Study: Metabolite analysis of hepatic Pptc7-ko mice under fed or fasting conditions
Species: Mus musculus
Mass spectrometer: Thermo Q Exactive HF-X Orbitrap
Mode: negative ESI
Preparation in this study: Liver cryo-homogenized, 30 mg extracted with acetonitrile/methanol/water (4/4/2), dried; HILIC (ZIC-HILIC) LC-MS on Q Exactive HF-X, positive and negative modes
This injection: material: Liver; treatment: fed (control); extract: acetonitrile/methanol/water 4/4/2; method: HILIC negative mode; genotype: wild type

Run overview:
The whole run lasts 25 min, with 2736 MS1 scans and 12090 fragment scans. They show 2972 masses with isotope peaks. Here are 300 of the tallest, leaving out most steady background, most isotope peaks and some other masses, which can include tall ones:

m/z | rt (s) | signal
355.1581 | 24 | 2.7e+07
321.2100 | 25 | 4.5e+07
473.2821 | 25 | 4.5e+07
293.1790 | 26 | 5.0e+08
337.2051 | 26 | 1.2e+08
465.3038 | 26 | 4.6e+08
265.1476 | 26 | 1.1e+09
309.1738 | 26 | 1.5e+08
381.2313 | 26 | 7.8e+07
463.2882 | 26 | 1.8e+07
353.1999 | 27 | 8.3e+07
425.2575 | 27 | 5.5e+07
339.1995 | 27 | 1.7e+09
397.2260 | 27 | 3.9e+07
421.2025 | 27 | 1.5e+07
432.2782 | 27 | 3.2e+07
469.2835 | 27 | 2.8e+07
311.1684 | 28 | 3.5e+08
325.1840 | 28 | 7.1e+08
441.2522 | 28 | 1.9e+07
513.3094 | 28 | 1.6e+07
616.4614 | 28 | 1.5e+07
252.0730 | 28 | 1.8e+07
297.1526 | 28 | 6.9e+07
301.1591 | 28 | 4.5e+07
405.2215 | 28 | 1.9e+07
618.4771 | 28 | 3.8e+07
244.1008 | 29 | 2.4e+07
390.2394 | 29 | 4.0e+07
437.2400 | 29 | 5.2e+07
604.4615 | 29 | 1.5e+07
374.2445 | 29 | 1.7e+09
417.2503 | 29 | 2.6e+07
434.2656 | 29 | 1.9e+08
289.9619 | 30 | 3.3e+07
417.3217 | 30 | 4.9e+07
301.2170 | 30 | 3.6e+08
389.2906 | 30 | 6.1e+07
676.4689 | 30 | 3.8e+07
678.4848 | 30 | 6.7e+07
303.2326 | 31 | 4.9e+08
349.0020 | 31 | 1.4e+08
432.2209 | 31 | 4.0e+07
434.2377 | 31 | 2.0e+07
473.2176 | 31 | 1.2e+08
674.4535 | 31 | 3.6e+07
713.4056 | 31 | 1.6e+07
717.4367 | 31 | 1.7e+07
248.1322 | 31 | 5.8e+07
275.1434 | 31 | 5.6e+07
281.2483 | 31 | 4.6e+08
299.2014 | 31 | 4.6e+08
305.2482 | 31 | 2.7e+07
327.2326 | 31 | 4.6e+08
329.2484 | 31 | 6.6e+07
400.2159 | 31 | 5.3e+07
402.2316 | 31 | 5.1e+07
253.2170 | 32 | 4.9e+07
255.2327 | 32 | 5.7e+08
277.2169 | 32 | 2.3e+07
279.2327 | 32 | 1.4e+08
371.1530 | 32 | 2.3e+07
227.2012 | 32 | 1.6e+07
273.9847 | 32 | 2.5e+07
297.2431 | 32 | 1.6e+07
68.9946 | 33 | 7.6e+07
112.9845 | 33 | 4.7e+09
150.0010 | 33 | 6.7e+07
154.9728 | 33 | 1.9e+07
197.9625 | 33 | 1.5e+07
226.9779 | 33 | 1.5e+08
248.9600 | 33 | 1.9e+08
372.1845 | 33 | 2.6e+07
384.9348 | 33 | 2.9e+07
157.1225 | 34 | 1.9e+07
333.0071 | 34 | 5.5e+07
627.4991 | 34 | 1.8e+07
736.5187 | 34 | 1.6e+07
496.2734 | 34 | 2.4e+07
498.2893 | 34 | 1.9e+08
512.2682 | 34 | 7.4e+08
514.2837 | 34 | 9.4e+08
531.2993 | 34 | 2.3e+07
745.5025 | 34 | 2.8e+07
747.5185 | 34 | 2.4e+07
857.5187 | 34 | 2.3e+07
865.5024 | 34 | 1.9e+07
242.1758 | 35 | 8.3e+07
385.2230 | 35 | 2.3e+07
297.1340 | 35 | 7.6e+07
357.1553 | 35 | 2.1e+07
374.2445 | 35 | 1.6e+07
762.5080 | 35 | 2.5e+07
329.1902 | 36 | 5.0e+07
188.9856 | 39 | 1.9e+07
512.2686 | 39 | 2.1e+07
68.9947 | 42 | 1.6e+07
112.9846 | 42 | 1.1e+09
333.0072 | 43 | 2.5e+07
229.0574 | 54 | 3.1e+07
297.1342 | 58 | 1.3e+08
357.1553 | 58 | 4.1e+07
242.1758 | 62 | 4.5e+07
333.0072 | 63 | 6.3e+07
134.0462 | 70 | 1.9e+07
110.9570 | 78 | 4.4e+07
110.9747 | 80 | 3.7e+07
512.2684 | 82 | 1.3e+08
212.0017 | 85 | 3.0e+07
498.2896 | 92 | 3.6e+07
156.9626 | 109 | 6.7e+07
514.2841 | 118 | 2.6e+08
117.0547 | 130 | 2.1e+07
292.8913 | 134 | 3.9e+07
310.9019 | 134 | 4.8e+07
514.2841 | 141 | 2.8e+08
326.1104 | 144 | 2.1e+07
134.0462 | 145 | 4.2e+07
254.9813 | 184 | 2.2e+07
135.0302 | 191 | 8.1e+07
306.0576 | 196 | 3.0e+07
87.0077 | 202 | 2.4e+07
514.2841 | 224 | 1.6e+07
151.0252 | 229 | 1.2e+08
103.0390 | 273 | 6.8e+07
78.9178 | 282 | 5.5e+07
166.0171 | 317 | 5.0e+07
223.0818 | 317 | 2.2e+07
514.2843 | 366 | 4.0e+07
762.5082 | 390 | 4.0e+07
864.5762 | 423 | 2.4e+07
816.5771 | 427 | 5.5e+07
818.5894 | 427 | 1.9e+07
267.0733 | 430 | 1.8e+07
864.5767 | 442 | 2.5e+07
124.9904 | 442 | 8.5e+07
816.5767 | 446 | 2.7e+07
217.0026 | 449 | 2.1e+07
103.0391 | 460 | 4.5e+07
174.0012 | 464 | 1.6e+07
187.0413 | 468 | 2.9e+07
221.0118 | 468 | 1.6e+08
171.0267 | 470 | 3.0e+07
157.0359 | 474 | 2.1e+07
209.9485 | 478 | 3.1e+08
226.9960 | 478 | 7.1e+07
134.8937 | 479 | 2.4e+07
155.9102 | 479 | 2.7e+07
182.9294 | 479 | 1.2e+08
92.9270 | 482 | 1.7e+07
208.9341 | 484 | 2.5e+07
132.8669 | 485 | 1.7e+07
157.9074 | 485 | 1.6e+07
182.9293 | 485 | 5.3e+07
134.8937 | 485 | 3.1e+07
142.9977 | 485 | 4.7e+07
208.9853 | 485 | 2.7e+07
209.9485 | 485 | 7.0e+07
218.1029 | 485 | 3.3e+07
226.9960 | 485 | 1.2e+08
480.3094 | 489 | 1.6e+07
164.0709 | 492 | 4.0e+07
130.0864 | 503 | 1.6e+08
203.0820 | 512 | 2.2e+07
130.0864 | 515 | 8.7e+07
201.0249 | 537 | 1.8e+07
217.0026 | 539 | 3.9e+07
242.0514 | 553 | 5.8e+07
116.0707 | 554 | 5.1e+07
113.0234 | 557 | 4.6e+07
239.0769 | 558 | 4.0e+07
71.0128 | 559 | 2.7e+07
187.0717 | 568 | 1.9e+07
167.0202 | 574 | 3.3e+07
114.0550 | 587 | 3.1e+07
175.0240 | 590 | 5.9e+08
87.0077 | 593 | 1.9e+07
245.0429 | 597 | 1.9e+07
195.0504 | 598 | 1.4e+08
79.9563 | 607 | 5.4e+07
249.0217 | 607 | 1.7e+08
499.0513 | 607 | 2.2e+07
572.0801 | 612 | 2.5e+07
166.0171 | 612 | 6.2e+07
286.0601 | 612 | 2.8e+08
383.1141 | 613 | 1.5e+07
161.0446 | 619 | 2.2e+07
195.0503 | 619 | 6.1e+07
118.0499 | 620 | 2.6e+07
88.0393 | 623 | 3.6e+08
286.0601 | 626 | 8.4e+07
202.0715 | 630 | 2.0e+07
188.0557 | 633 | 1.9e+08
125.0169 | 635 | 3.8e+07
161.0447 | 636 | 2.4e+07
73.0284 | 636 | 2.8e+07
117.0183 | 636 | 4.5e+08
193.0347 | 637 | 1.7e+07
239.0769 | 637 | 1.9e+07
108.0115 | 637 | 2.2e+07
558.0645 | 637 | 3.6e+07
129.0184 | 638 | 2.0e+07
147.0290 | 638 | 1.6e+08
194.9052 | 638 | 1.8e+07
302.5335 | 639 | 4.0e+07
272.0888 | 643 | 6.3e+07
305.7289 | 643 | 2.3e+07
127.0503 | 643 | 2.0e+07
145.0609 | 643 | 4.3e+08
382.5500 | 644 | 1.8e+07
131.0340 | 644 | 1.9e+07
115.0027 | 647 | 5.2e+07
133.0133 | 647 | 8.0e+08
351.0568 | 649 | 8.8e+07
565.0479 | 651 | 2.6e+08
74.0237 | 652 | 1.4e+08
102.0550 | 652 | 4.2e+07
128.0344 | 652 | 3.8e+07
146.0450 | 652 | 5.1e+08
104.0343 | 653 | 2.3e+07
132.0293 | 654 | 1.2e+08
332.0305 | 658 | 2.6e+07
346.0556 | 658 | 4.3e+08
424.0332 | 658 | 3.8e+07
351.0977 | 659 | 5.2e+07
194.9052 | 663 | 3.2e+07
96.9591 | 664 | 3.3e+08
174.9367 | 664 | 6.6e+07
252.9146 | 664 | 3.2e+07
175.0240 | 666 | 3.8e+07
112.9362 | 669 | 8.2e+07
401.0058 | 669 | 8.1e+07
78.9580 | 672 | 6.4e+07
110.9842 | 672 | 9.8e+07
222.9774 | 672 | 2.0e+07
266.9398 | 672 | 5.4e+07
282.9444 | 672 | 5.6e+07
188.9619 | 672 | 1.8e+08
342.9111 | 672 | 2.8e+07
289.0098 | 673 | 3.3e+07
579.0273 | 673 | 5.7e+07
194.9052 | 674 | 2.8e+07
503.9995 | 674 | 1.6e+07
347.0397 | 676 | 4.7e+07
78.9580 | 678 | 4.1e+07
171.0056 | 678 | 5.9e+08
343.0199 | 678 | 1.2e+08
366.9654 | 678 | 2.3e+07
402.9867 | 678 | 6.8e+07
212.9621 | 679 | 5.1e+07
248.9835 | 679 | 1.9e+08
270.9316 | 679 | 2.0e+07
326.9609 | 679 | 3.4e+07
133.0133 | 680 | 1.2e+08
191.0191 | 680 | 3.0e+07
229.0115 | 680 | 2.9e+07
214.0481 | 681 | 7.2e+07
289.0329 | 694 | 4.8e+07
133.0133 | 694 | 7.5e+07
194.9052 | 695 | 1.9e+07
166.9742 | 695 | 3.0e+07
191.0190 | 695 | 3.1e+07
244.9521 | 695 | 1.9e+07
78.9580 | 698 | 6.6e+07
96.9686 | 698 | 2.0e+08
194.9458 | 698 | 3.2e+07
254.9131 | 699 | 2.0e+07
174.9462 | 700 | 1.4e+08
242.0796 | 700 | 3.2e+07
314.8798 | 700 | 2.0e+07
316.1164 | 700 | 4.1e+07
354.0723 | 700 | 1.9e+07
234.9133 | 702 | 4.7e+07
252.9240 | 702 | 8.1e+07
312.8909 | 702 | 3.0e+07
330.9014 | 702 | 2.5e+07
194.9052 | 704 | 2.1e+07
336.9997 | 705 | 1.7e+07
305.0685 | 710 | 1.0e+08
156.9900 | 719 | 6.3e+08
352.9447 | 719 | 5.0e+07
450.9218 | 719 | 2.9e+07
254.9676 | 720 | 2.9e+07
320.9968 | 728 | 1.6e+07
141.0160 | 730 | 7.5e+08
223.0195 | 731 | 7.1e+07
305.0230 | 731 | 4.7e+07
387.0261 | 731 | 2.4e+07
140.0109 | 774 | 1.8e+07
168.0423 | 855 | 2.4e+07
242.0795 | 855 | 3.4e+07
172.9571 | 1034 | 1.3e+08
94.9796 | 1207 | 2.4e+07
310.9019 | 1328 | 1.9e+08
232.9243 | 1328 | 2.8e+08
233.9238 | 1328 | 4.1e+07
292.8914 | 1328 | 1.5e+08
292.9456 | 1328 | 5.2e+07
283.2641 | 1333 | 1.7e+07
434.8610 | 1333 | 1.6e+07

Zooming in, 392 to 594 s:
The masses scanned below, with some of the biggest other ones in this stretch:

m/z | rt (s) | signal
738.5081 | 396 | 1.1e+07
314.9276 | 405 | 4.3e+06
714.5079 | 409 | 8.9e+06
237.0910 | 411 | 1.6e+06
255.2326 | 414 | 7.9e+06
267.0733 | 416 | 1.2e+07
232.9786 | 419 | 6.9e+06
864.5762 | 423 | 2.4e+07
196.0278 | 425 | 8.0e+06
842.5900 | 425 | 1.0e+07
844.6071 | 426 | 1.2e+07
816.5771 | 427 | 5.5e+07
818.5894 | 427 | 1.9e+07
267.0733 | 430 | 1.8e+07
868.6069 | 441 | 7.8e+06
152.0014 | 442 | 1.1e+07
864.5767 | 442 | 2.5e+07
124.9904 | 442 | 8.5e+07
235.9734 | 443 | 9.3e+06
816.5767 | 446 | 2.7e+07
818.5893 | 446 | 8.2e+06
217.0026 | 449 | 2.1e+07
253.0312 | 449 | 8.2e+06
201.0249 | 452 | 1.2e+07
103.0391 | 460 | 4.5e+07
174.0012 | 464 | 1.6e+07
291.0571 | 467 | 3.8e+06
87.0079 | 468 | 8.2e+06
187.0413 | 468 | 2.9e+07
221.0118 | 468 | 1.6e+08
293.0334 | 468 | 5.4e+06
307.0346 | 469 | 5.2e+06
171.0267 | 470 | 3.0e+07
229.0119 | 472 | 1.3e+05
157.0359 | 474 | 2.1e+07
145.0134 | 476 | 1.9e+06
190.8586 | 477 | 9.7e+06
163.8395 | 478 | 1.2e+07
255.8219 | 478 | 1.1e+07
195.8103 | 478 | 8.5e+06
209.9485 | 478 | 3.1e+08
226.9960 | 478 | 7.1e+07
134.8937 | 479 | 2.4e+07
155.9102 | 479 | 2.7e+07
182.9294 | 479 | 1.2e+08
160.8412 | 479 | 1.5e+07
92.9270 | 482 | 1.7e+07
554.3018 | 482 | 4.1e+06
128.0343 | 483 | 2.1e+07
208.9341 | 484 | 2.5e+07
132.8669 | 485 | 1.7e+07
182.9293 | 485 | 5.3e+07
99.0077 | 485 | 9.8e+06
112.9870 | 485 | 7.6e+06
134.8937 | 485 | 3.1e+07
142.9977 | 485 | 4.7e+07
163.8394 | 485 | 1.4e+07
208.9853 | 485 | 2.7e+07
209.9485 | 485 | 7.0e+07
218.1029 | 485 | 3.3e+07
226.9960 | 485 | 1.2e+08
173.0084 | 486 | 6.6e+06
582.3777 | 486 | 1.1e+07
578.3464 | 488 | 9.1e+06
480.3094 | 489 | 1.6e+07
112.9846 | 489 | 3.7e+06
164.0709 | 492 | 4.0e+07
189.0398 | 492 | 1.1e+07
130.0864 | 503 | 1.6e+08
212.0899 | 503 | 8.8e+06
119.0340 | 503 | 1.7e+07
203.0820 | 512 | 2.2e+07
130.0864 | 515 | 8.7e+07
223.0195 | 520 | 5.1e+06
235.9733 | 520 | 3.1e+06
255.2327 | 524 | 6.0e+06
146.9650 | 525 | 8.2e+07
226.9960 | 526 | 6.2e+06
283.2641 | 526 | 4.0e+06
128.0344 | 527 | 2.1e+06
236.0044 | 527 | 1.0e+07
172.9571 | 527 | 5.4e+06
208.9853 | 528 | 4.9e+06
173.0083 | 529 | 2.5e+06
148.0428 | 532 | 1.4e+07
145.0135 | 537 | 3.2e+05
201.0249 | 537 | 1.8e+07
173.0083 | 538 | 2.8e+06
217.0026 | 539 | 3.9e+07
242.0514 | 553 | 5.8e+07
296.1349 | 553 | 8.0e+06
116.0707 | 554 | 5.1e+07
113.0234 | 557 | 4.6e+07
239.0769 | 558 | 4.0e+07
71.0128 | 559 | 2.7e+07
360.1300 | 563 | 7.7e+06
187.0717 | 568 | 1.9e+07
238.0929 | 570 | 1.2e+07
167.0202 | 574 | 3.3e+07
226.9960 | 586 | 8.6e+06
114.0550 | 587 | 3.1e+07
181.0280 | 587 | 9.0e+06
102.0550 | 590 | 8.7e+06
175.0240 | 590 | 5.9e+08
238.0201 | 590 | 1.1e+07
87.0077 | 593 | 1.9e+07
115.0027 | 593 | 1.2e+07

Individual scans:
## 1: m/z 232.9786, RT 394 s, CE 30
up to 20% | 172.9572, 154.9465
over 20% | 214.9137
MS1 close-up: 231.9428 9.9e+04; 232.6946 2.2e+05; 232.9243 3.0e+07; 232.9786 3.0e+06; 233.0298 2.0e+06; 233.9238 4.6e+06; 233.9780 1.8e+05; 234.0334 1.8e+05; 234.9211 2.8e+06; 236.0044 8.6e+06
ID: Likely inorganic or metal-containing ion. The spectrum may be mixed.

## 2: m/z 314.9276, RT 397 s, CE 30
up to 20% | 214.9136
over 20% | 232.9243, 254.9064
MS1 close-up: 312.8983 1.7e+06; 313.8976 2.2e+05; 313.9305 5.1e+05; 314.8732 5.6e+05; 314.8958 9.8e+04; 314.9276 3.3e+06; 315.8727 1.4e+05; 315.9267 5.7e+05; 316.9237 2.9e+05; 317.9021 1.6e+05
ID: Likely inorganic or metal-containing ion.

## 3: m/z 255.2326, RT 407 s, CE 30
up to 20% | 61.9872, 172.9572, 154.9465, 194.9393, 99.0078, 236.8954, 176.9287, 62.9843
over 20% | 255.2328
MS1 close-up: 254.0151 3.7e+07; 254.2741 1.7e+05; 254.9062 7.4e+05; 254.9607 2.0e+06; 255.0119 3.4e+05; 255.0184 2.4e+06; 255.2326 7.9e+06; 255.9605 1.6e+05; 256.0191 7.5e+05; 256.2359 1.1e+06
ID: The ion is C16H31O2-. This scan alone may not settle the call.

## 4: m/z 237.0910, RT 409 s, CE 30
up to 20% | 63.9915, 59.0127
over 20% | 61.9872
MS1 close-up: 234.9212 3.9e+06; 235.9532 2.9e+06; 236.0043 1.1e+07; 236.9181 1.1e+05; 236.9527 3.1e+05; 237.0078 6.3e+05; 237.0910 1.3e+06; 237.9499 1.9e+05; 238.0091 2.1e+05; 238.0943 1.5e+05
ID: Candidate ion formulas, none certain: C8H17N2O4S-, score 0.26.

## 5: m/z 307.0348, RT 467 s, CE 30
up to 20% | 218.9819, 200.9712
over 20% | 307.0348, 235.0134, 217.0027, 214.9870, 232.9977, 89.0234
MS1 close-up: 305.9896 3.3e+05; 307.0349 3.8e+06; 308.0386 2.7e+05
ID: Candidate ion formulas, none certain: C7H17O9P2-, score 0.84. Top candidate: [M-H]- of C7H18O9P2. Under C7H17O9P2-: fragments: 235.0134 C4H13O7P2-, 232.9977 C4H11O7P2-, 218.9819 C3H9O7P2-, 217.0027 C4H11O6P2-, 214.9870 C4H9O6P2-, 200.9712 C3H7O6P2-, 89.0234 C3H5O3-.

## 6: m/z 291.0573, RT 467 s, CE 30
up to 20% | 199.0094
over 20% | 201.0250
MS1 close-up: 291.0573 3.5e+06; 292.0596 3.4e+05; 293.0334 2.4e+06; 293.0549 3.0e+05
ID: Candidate ion formulas, none certain: C8H11N4O8-, score 0.41; C8H19O7S2-, score 0.23.

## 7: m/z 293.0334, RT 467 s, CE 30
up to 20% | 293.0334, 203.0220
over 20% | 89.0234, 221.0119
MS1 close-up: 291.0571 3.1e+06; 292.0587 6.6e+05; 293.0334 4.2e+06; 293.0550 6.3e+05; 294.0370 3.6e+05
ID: Candidate ion formulas, none certain: C10H13O8S-, score 0.76. Top candidate: [M-H]- of C10H14O8S. Under C10H13O8S-: peaks explained: 221.0119 C7H9O6S-, 89.0234 C3H5O3-.

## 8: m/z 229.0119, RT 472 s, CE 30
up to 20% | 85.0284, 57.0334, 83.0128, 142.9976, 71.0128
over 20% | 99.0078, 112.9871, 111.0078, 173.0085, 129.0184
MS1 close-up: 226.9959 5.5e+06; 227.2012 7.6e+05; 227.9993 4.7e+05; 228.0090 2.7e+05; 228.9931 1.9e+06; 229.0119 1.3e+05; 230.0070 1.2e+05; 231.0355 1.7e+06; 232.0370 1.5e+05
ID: Best ion formula, uncertain: C6H10ClO7-. The spectrum may be mixed.
Assigned peaks: 142.9976 = C5H3O5-; 129.0184 = C5H5O4-; 112.9871 = C4HO4-; 111.0078 = C5H3O3-; 99.0078 = C4H3O3-; 85.0284 = C4H5O2-; 83.0128 = C4H3O2-; 71.0128 = C3H3O2-; 57.0334 = C3H5O-

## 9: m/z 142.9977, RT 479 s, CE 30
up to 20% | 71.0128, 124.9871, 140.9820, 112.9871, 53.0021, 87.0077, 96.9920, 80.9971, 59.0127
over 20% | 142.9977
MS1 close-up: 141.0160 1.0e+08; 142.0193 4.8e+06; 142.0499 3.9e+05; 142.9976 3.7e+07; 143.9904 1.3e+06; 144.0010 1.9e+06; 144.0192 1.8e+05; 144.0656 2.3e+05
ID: The ion is C5H3O5-.
Assigned peaks: 142.9977 = C5H3O5- (precursor); 112.9871 = C4HO4- loss of CH2O; 96.9920 = C4HO3- loss of CH2O2; 87.0077 = C3H3O3- loss of C2O2; 80.9971 = C4HO2- loss of CH2O3; 71.0128 = C3H3O2- loss of C2O3; 59.0127 = C2H3O2- loss of C3O3; 53.0021 = C3HO- loss of C2H2O4

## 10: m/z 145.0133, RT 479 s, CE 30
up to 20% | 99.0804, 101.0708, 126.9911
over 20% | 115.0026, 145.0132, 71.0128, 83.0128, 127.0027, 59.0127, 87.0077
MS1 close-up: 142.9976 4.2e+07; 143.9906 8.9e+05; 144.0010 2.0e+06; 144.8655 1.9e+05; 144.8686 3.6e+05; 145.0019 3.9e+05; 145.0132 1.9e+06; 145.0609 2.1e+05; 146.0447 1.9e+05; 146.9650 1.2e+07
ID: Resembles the [M-H]- spectrum of Ascorbic acid (O=C1OC(C(O)CO)C(O)=C1O, m/z 175.0248); the precursor differs by -CH2O. Formula C5H6O5, [M-H]-. The link is tentative.
Assigned peaks: 145.0132 = C5H5O5- (precursor); 127.0027 = C5H3O4- loss of H2O; 115.0026 = C4H3O4- loss of CH2O; 87.0077 = C3H3O3- loss of C2H2O2; 83.0128 = C4H3O2- loss of CH2O3; 71.0128 = C3H3O2- loss of C2H2O3; 59.0127 = C2H3O2- loss of C3H2O3

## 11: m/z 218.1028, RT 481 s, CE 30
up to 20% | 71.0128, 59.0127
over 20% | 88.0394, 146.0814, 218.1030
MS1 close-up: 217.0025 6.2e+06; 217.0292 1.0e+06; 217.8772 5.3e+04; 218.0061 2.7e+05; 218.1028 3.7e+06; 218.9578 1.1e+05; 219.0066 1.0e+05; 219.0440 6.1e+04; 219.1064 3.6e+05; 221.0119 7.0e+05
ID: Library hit: pantothenic acid; C9H17NO5; [M-H]-; CC(C)(CO)C(O)C(=O)NCCC(=O)O.
Assigned peaks: 218.1030 = C9H16NO5- (precursor); 146.0814 = C6H12NO3- loss of C3H4O2; 88.0394 = C3H6NO2-; 71.0128 = C3H3O2-; 59.0127 = C2H3O2- acetate or sugar cross-ring ion

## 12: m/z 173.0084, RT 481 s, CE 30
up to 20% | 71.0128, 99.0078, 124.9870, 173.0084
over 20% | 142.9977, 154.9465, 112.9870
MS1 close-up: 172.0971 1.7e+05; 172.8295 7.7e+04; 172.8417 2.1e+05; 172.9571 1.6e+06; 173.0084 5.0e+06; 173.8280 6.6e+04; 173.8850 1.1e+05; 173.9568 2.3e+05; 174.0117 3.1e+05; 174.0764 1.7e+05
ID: The ion is C6H5O6-. Likely class: Lactones.
Assigned peaks: 173.0084 = C6H5O6- (precursor); 142.9977 = C5H3O5- loss of CH2O; 112.9870 = C4HO4- loss of C2H4O2; 99.0078 = C4H3O3- loss of C2H2O3; 71.0128 = C3H3O2-

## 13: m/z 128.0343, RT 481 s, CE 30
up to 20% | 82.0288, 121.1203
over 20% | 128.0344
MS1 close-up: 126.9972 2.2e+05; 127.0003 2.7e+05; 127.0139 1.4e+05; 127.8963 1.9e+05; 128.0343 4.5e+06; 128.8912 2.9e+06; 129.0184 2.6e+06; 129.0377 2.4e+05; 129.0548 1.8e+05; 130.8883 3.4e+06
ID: The ion is C5H6NO3-. This scan alone may not settle the call.
Assigned peaks: 128.0344 = C5H6NO3- (precursor); 82.0288 = C4H4NO- loss of CH2O2

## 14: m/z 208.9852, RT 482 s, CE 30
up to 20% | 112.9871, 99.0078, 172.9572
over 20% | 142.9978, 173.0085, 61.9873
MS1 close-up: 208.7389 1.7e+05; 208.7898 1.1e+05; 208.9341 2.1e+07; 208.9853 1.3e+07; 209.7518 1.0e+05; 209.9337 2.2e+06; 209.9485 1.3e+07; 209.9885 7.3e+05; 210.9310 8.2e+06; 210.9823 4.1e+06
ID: The ion is C6H6ClO6-. Likely class: Lactones. This ion alone may not settle the call.
Assigned peaks: 173.0085 = C6H5O6- loss of HCl; 142.9978 = C5H3O5- loss of CH3ClO; 112.9871 = C4HO4- loss of C2H5ClO2; 99.0078 = C4H3O3-

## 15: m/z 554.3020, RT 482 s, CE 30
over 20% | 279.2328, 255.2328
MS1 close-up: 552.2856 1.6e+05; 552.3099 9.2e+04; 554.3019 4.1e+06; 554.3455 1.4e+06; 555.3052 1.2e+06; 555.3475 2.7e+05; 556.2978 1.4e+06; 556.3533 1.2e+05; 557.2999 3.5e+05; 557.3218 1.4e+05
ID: A weak lead: LPC 18:2, C26H50NO7P, [M+Cl]-.

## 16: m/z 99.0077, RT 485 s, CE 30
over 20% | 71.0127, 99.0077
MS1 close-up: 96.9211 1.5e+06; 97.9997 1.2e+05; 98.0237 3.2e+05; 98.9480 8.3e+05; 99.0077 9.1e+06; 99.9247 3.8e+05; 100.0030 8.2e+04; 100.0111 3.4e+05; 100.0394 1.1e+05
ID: C4H3O3-; most likely C4H4O3 as [M-H]-. No structure assigned.
Possible structures for C4H4O3 [M-H]- (probability): 17% 2-(hydroxymethylidene)propanedial, O=CC(C=O)=CO; 83% something else
Assigned peaks: 99.0077 = C4H3O3- (precursor); 71.0127 = C3H3O2- loss of CO

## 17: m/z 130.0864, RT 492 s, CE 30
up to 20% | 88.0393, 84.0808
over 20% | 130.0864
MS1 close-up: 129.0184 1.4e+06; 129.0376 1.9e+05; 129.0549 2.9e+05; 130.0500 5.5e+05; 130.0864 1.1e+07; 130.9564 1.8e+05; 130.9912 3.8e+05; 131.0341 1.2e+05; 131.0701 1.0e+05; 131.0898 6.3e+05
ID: The ion is C6H12NO2-. This scan alone may not settle the call.
Assigned peaks: 130.0864 = C6H12NO2- (precursor); 88.0393 = C3H6NO2- loss of C3H6; 84.0808 = C5H10N- loss of CH2O2

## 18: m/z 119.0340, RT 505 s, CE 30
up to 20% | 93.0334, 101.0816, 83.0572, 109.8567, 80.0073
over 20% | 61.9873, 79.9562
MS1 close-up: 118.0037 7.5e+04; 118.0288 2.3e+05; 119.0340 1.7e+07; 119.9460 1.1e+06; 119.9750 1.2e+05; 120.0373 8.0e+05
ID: Precursor loses HCl to 83.0572.

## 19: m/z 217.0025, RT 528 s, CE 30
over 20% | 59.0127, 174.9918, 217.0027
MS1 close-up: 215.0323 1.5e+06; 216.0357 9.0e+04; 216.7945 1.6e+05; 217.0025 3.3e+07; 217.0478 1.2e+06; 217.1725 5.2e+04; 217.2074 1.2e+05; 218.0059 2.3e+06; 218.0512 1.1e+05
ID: Precursor loses C2H2O to 174.9918. Candidate ion formulas, none certain: C4H11O6P2-, score 0.20.

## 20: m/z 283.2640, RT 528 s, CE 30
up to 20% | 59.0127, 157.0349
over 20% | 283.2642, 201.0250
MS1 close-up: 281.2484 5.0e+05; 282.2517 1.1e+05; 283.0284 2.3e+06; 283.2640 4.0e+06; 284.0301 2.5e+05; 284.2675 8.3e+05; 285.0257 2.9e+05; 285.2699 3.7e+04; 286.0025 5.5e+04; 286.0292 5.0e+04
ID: Best ion formula, uncertain: C18H35O2-.

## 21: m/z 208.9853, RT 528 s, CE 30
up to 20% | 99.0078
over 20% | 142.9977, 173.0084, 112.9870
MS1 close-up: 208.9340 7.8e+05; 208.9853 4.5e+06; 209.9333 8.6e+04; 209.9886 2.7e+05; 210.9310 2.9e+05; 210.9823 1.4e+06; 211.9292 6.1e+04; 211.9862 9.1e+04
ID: Likely Dehydroascorbic acid, O=C1OC(C(O)CO)C(=O)C1=O (C6H6O6, [M+Cl]-).
Possible structures for C6H6O6 [M+Cl]- (probability): 80% Dehydroascorbic acid, O=C1OC(C(O)CO)C(=O)C1=O; 20% something else
Assigned peaks: 173.0084 = C6H5O6- loss of HCl; 142.9977 = C5H3O5- loss of CH3ClO; 112.9870 = C4HO4- loss of C2H5ClO2; 99.0078 = C4H3O3-

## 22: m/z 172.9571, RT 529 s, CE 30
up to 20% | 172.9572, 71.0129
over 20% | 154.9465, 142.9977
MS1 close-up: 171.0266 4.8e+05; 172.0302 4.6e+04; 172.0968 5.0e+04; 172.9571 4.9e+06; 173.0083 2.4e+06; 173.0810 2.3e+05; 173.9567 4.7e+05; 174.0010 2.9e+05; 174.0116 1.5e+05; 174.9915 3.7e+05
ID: Likely inorganic or metal-containing ion.

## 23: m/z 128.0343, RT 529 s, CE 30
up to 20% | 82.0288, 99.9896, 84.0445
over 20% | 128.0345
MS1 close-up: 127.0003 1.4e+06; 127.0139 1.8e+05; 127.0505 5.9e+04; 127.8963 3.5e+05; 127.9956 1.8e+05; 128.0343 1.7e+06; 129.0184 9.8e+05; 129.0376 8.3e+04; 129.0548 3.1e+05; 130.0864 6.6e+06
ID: Best ion formula, uncertain: C5H6NO3-. This scan alone may not settle the call.
Assigned peaks: 128.0345 = C5H6NO3- (precursor); 84.0445 = C4H6NO- loss of CO2; 82.0288 = C4H4NO- loss of CH2O2

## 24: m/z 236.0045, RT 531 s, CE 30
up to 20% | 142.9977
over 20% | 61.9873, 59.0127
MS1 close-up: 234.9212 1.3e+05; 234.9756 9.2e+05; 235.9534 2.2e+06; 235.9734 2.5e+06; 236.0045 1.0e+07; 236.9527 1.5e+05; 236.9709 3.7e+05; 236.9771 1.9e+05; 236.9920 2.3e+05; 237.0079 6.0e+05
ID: Candidate ion formulas, none certain: C6H6NO9-, score 0.65; C7H10NO4S2-, score 0.34. Under C6H6NO9-: peaks explained: 142.9977 C5H3O5-, 59.0127 C2H3O2-.

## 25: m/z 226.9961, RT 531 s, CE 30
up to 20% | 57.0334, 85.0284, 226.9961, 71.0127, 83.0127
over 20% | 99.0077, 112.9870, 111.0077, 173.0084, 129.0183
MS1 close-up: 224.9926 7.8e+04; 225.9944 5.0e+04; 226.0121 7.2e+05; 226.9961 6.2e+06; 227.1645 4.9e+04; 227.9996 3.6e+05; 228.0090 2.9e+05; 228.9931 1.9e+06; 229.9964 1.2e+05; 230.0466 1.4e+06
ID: C6H8ClO7-; most likely C6H9ClO7 as [M-H]-. No structure assigned.
Possible structures (probability): 8% O=C1OC(C(O)CO)C2(O)OC12O as [M+Cl]-; 7% 5-[(1S)-1,2-dihydroxyethyl]-4-hydroperoxyoxolane-2,3-dione, O=C1OC(C(O)CO)C(OO)C1=O as [M+Cl]-; 6% 5-[(1S)-1,2-dihydroxyethyl]-3,3-dihydroxyoxolane-2,4-dione, O=C1OC(C(O)CO)C(=O)C1(O)O as [M+Cl]-; 4% O=C(O)C(O)C(O)C(Cl)C(O)C(=O)O as [M-H]- (in silico); 75% something else
Assigned peaks: 226.9961 = C6H8ClO7- (precursor); 173.0084 = C6H5O6-; 129.0183 = C5H5O4- loss of CH3ClO3; 112.9870 = C4HO4-; 111.0077 = C5H3O3-; 99.0077 = C4H3O3-; 85.0284 = C4H5O2-; 83.0127 = C4H3O2-; 71.0127 = C3H3O2-; 57.0334 = C3H5O-

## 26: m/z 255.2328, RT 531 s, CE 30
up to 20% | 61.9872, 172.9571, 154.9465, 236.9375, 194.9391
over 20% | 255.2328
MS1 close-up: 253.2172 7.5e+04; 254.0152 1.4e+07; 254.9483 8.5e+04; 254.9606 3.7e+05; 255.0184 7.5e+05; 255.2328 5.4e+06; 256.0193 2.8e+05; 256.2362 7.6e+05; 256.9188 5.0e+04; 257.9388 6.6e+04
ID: The ion is C16H31O2-.

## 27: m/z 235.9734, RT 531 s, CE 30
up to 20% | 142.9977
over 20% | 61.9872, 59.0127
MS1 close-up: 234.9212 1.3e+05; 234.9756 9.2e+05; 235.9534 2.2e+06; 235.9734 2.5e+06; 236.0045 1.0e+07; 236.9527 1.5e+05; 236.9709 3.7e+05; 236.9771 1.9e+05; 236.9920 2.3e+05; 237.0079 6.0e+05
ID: Reads as salt cluster ion (C4H8NO6PK-). The spectrum may be mixed.

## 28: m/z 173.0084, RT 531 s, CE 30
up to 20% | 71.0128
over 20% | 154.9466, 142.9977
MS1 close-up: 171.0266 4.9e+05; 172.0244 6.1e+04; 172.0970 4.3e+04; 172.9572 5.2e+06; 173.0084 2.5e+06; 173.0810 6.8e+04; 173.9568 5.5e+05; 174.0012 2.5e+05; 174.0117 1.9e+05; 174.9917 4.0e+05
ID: Best ion formula, uncertain: C6H5O6-. This ion alone may not settle the call. Some main peaks are unassigned, so the spectrum may be mixed. The spectrum may be mixed.

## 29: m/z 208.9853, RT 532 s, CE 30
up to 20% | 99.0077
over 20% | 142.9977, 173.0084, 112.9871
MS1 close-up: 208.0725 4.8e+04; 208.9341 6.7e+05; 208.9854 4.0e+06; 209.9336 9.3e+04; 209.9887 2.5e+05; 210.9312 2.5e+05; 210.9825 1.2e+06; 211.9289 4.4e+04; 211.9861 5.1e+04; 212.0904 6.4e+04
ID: Likely Dehydroascorbic acid, O=C1OC(C(O)CO)C(=O)C1=O (C6H6O6, [M+Cl]-).
Possible structures for C6H6O6 [M+Cl]- (probability): 80% Dehydroascorbic acid, O=C1OC(C(O)CO)C(=O)C1=O; 20% something else
Assigned peaks: 173.0084 = C6H5O6- loss of HCl; 142.9977 = C5H3O5- loss of CH3ClO; 112.9871 = C4HO4- loss of C2H5ClO2; 99.0077 = C4H3O3-

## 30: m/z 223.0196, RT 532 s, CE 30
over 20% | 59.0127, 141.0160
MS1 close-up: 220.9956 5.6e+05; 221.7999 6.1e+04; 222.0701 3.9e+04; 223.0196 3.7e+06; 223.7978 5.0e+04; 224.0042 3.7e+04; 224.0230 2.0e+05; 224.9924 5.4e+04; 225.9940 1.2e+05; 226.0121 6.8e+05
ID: Reads as salt cluster ion (C6H9O6Na2-).

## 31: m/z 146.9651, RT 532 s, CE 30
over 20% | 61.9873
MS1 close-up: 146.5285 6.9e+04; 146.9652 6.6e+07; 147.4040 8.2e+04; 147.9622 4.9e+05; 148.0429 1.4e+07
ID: Likely inorganic or metal-containing ion.

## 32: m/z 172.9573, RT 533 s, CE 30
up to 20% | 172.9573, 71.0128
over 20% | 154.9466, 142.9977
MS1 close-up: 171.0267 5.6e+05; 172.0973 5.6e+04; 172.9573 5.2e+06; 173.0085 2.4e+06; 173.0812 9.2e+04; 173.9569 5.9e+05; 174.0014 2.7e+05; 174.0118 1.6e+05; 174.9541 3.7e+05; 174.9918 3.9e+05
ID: Likely inorganic or metal-containing ion.

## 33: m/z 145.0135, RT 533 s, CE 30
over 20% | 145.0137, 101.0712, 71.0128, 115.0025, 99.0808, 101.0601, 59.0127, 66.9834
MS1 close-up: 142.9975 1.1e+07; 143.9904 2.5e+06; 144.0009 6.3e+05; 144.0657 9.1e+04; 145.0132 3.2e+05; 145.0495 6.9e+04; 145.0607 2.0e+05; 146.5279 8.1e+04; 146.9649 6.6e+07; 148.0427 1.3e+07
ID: The ion is C5H5O5-. The spectrum may be mixed.

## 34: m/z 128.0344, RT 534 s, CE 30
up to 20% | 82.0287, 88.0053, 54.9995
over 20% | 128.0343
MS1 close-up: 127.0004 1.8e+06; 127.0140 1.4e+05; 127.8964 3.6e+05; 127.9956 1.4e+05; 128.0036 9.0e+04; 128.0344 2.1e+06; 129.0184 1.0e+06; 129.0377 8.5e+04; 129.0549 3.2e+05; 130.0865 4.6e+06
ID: Best ion formula, uncertain: C5H6NO3-.

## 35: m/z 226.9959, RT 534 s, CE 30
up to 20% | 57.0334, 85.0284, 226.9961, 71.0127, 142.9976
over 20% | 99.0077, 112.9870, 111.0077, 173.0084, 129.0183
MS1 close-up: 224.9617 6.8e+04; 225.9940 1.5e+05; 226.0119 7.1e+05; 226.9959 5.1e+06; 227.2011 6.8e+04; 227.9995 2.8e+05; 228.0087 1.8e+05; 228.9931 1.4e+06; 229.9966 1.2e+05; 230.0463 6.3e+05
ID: C6H8ClO7-; most likely C6H9ClO7 as [M-H]-. No structure assigned.
Possible structures (probability): 8% O=C1OC(C(O)CO)C2(O)OC12O as [M+Cl]-; 7% 5-[(1S)-1,2-dihydroxyethyl]-4-hydroperoxyoxolane-2,3-dione, O=C1OC(C(O)CO)C(OO)C1=O as [M+Cl]-; 6% 5-[(1S)-1,2-dihydroxyethyl]-3,3-dihydroxyoxolane-2,4-dione, O=C1OC(C(O)CO)C(=O)C1(O)O as [M+Cl]-; 4% O=C(O)C(O)C(O)C(Cl)C(O)C(=O)O as [M-H]- (in silico); 75% something else
Assigned peaks: 226.9961 = C6H8ClO7- (precursor); 173.0084 = C6H5O6-; 142.9976 = C5H3O5-; 129.0183 = C5H5O4- loss of CH3ClO3; 112.9870 = C4HO4-; 111.0077 = C5H3O3-; 99.0077 = C4H3O3-; 85.0284 = C4H5O2-; 71.0127 = C3H3O2-; 57.0334 = C3H5O-

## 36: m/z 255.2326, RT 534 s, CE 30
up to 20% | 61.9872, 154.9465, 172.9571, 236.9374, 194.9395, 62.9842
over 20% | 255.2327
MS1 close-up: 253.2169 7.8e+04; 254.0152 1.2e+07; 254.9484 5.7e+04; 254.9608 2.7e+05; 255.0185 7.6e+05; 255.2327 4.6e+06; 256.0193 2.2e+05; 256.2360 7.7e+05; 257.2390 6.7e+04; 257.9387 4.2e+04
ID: The ion is C16H31O2-. This scan alone may not settle the call.

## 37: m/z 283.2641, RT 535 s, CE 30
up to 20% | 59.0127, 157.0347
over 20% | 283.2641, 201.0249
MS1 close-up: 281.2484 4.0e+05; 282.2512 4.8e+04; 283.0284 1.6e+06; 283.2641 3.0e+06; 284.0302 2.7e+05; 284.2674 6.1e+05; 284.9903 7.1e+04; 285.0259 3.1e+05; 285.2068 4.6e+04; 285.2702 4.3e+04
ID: Best ion formula, uncertain: C18H35O2-.

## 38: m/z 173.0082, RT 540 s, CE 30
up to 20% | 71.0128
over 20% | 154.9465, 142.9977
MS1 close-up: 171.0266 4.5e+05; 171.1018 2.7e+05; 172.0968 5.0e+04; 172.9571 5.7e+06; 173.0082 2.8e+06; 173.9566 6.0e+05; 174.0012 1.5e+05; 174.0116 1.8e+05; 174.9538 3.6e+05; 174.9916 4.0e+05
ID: Best ion formula, uncertain: C6H5O6-. This ion alone may not settle the call. Some main peaks are unassigned, so the spectrum may be mixed. The spectrum may be mixed.

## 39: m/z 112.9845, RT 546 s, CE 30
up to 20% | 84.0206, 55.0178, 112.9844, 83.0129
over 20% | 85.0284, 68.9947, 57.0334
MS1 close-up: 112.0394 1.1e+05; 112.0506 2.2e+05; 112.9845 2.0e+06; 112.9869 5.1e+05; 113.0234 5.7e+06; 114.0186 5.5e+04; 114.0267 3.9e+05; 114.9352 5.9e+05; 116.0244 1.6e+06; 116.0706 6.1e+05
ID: The ion is C2F3O2-. Some main peaks are unassigned, so the spectrum may be mixed. The spectrum may be mixed.

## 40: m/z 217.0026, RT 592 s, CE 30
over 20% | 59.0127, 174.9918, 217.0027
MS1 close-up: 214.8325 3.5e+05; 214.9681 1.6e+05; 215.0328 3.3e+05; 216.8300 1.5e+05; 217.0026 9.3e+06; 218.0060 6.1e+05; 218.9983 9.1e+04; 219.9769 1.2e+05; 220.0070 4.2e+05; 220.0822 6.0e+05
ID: Precursor loses C2H2O to 174.9918. Candidate ion formulas, none certain: C4H11O6P2-, score 0.48; C5H5N4O4S-, score 0.11.

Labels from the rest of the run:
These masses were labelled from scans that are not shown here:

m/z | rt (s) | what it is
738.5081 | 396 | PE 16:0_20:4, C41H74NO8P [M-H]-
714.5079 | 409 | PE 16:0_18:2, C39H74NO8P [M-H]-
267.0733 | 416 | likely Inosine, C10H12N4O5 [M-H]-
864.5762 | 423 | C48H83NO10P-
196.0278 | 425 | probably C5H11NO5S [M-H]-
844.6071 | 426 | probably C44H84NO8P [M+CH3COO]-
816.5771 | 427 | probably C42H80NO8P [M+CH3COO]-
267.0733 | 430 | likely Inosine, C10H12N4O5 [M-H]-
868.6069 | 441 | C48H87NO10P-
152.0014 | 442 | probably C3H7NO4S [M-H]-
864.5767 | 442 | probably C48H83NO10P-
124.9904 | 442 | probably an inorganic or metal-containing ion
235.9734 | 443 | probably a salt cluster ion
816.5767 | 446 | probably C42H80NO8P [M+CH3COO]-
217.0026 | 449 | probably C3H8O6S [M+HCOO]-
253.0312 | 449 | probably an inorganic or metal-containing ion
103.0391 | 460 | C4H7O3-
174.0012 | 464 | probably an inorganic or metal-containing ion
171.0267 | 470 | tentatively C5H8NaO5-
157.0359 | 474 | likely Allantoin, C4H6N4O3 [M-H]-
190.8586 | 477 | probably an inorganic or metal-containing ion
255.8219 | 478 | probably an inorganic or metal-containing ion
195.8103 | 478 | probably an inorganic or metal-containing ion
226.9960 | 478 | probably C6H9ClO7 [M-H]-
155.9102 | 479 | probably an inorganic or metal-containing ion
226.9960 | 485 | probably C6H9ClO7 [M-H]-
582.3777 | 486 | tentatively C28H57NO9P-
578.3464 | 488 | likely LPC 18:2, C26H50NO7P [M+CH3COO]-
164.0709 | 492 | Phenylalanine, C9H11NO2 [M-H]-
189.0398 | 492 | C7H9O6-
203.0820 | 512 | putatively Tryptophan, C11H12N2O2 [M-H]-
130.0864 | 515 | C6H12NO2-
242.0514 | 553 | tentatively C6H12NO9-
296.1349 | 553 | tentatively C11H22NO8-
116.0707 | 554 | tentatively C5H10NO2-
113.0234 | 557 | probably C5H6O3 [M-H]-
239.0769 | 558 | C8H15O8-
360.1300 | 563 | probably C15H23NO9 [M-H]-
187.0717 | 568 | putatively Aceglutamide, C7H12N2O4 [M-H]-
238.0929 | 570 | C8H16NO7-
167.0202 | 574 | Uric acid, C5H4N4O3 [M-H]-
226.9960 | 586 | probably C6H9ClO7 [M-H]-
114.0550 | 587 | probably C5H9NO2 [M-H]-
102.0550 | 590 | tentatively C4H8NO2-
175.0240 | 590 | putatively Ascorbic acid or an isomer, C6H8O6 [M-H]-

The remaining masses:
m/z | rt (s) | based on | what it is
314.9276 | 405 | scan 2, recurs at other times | probably an inorganic or metal-containing ion (perhaps background, or a peak's tail)
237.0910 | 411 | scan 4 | unknown
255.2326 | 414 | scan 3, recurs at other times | probably C16H31O2- (perhaps background, or a peak's tail)
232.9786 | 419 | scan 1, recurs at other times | probably an inorganic or metal-containing ion (perhaps background, or a peak's tail)
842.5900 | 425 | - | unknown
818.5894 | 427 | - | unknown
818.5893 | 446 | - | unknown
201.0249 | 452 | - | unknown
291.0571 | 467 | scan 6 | unknown
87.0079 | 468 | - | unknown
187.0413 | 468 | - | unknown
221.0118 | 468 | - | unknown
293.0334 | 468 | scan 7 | unknown
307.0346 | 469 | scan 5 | unknown
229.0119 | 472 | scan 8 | tentatively C6H10ClO7- (the spectrum may be mixed)
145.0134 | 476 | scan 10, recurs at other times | probably C5H6O5 [M-H]- (perhaps background, or a peak's tail)
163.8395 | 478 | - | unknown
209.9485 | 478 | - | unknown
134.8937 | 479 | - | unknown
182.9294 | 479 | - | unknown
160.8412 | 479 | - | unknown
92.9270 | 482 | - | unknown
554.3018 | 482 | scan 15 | tentatively LPC 18:2, C26H50NO7P [M+Cl]-
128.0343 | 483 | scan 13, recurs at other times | probably C5H6NO3- (perhaps background, or a peak's tail)
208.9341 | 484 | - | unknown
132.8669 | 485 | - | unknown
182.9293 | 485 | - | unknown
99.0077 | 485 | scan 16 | probably C4H4O3 [M-H]-
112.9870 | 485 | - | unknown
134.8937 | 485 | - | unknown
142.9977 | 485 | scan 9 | C5H3O5-
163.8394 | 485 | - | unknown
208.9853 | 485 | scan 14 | probably C6H6ClO6-
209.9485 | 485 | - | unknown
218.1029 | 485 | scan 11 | putatively pantothenic acid, C9H17NO5 [M-H]-
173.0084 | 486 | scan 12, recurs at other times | C6H5O6- (perhaps background, or a peak's tail)
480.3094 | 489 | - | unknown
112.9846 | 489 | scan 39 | probably C2F3O2- (the spectrum may be mixed)
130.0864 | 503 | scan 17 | probably C6H12NO2-
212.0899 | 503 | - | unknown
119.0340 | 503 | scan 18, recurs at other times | unknown (perhaps background, or a peak's tail)
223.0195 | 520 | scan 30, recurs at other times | probably a salt cluster ion (perhaps background, or a peak's tail)
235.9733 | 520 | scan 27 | probably a salt cluster ion
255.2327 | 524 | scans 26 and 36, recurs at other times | probably C16H31O2- (perhaps background, or a peak's tail)
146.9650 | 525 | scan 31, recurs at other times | probably an inorganic or metal-containing ion (perhaps background, or a peak's tail)
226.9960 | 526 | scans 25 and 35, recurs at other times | probably C6H9ClO7 [M-H]- (perhaps background, or a peak's tail)
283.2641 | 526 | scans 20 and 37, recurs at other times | tentatively C18H35O2- (perhaps background, or a peak's tail)
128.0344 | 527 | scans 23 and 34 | tentatively C5H6NO3-
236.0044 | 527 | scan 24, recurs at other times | unknown (perhaps background, or a peak's tail)
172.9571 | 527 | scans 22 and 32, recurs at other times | probably an inorganic or metal-containing ion (perhaps background, or a peak's tail)
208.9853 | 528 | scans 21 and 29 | likely Dehydroascorbic acid, C6H6O6 [M+Cl]-
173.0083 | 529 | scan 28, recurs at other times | tentatively C6H5O6- (the spectrum may be mixed) (perhaps background, or a peak's tail)
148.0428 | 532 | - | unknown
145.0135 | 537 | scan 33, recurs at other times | probably C5H5O5- (the spectrum may be mixed) (perhaps background, or a peak's tail)
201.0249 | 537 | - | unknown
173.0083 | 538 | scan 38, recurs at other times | tentatively C6H5O6- (the spectrum may be mixed) (perhaps background, or a peak's tail)
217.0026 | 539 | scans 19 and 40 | unknown
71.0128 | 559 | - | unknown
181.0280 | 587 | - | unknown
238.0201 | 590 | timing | probably [M+NO3]- of the molecule that gives 175.0240 (putatively Ascorbic acid or an isomer)
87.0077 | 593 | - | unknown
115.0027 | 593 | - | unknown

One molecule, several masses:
- At 590 s, 2 masses probably come from one molecule, putatively Ascorbic acid or an isomer (C6H8O6): 175.0240 [M-H]- and 238.0201 [M+NO3]-.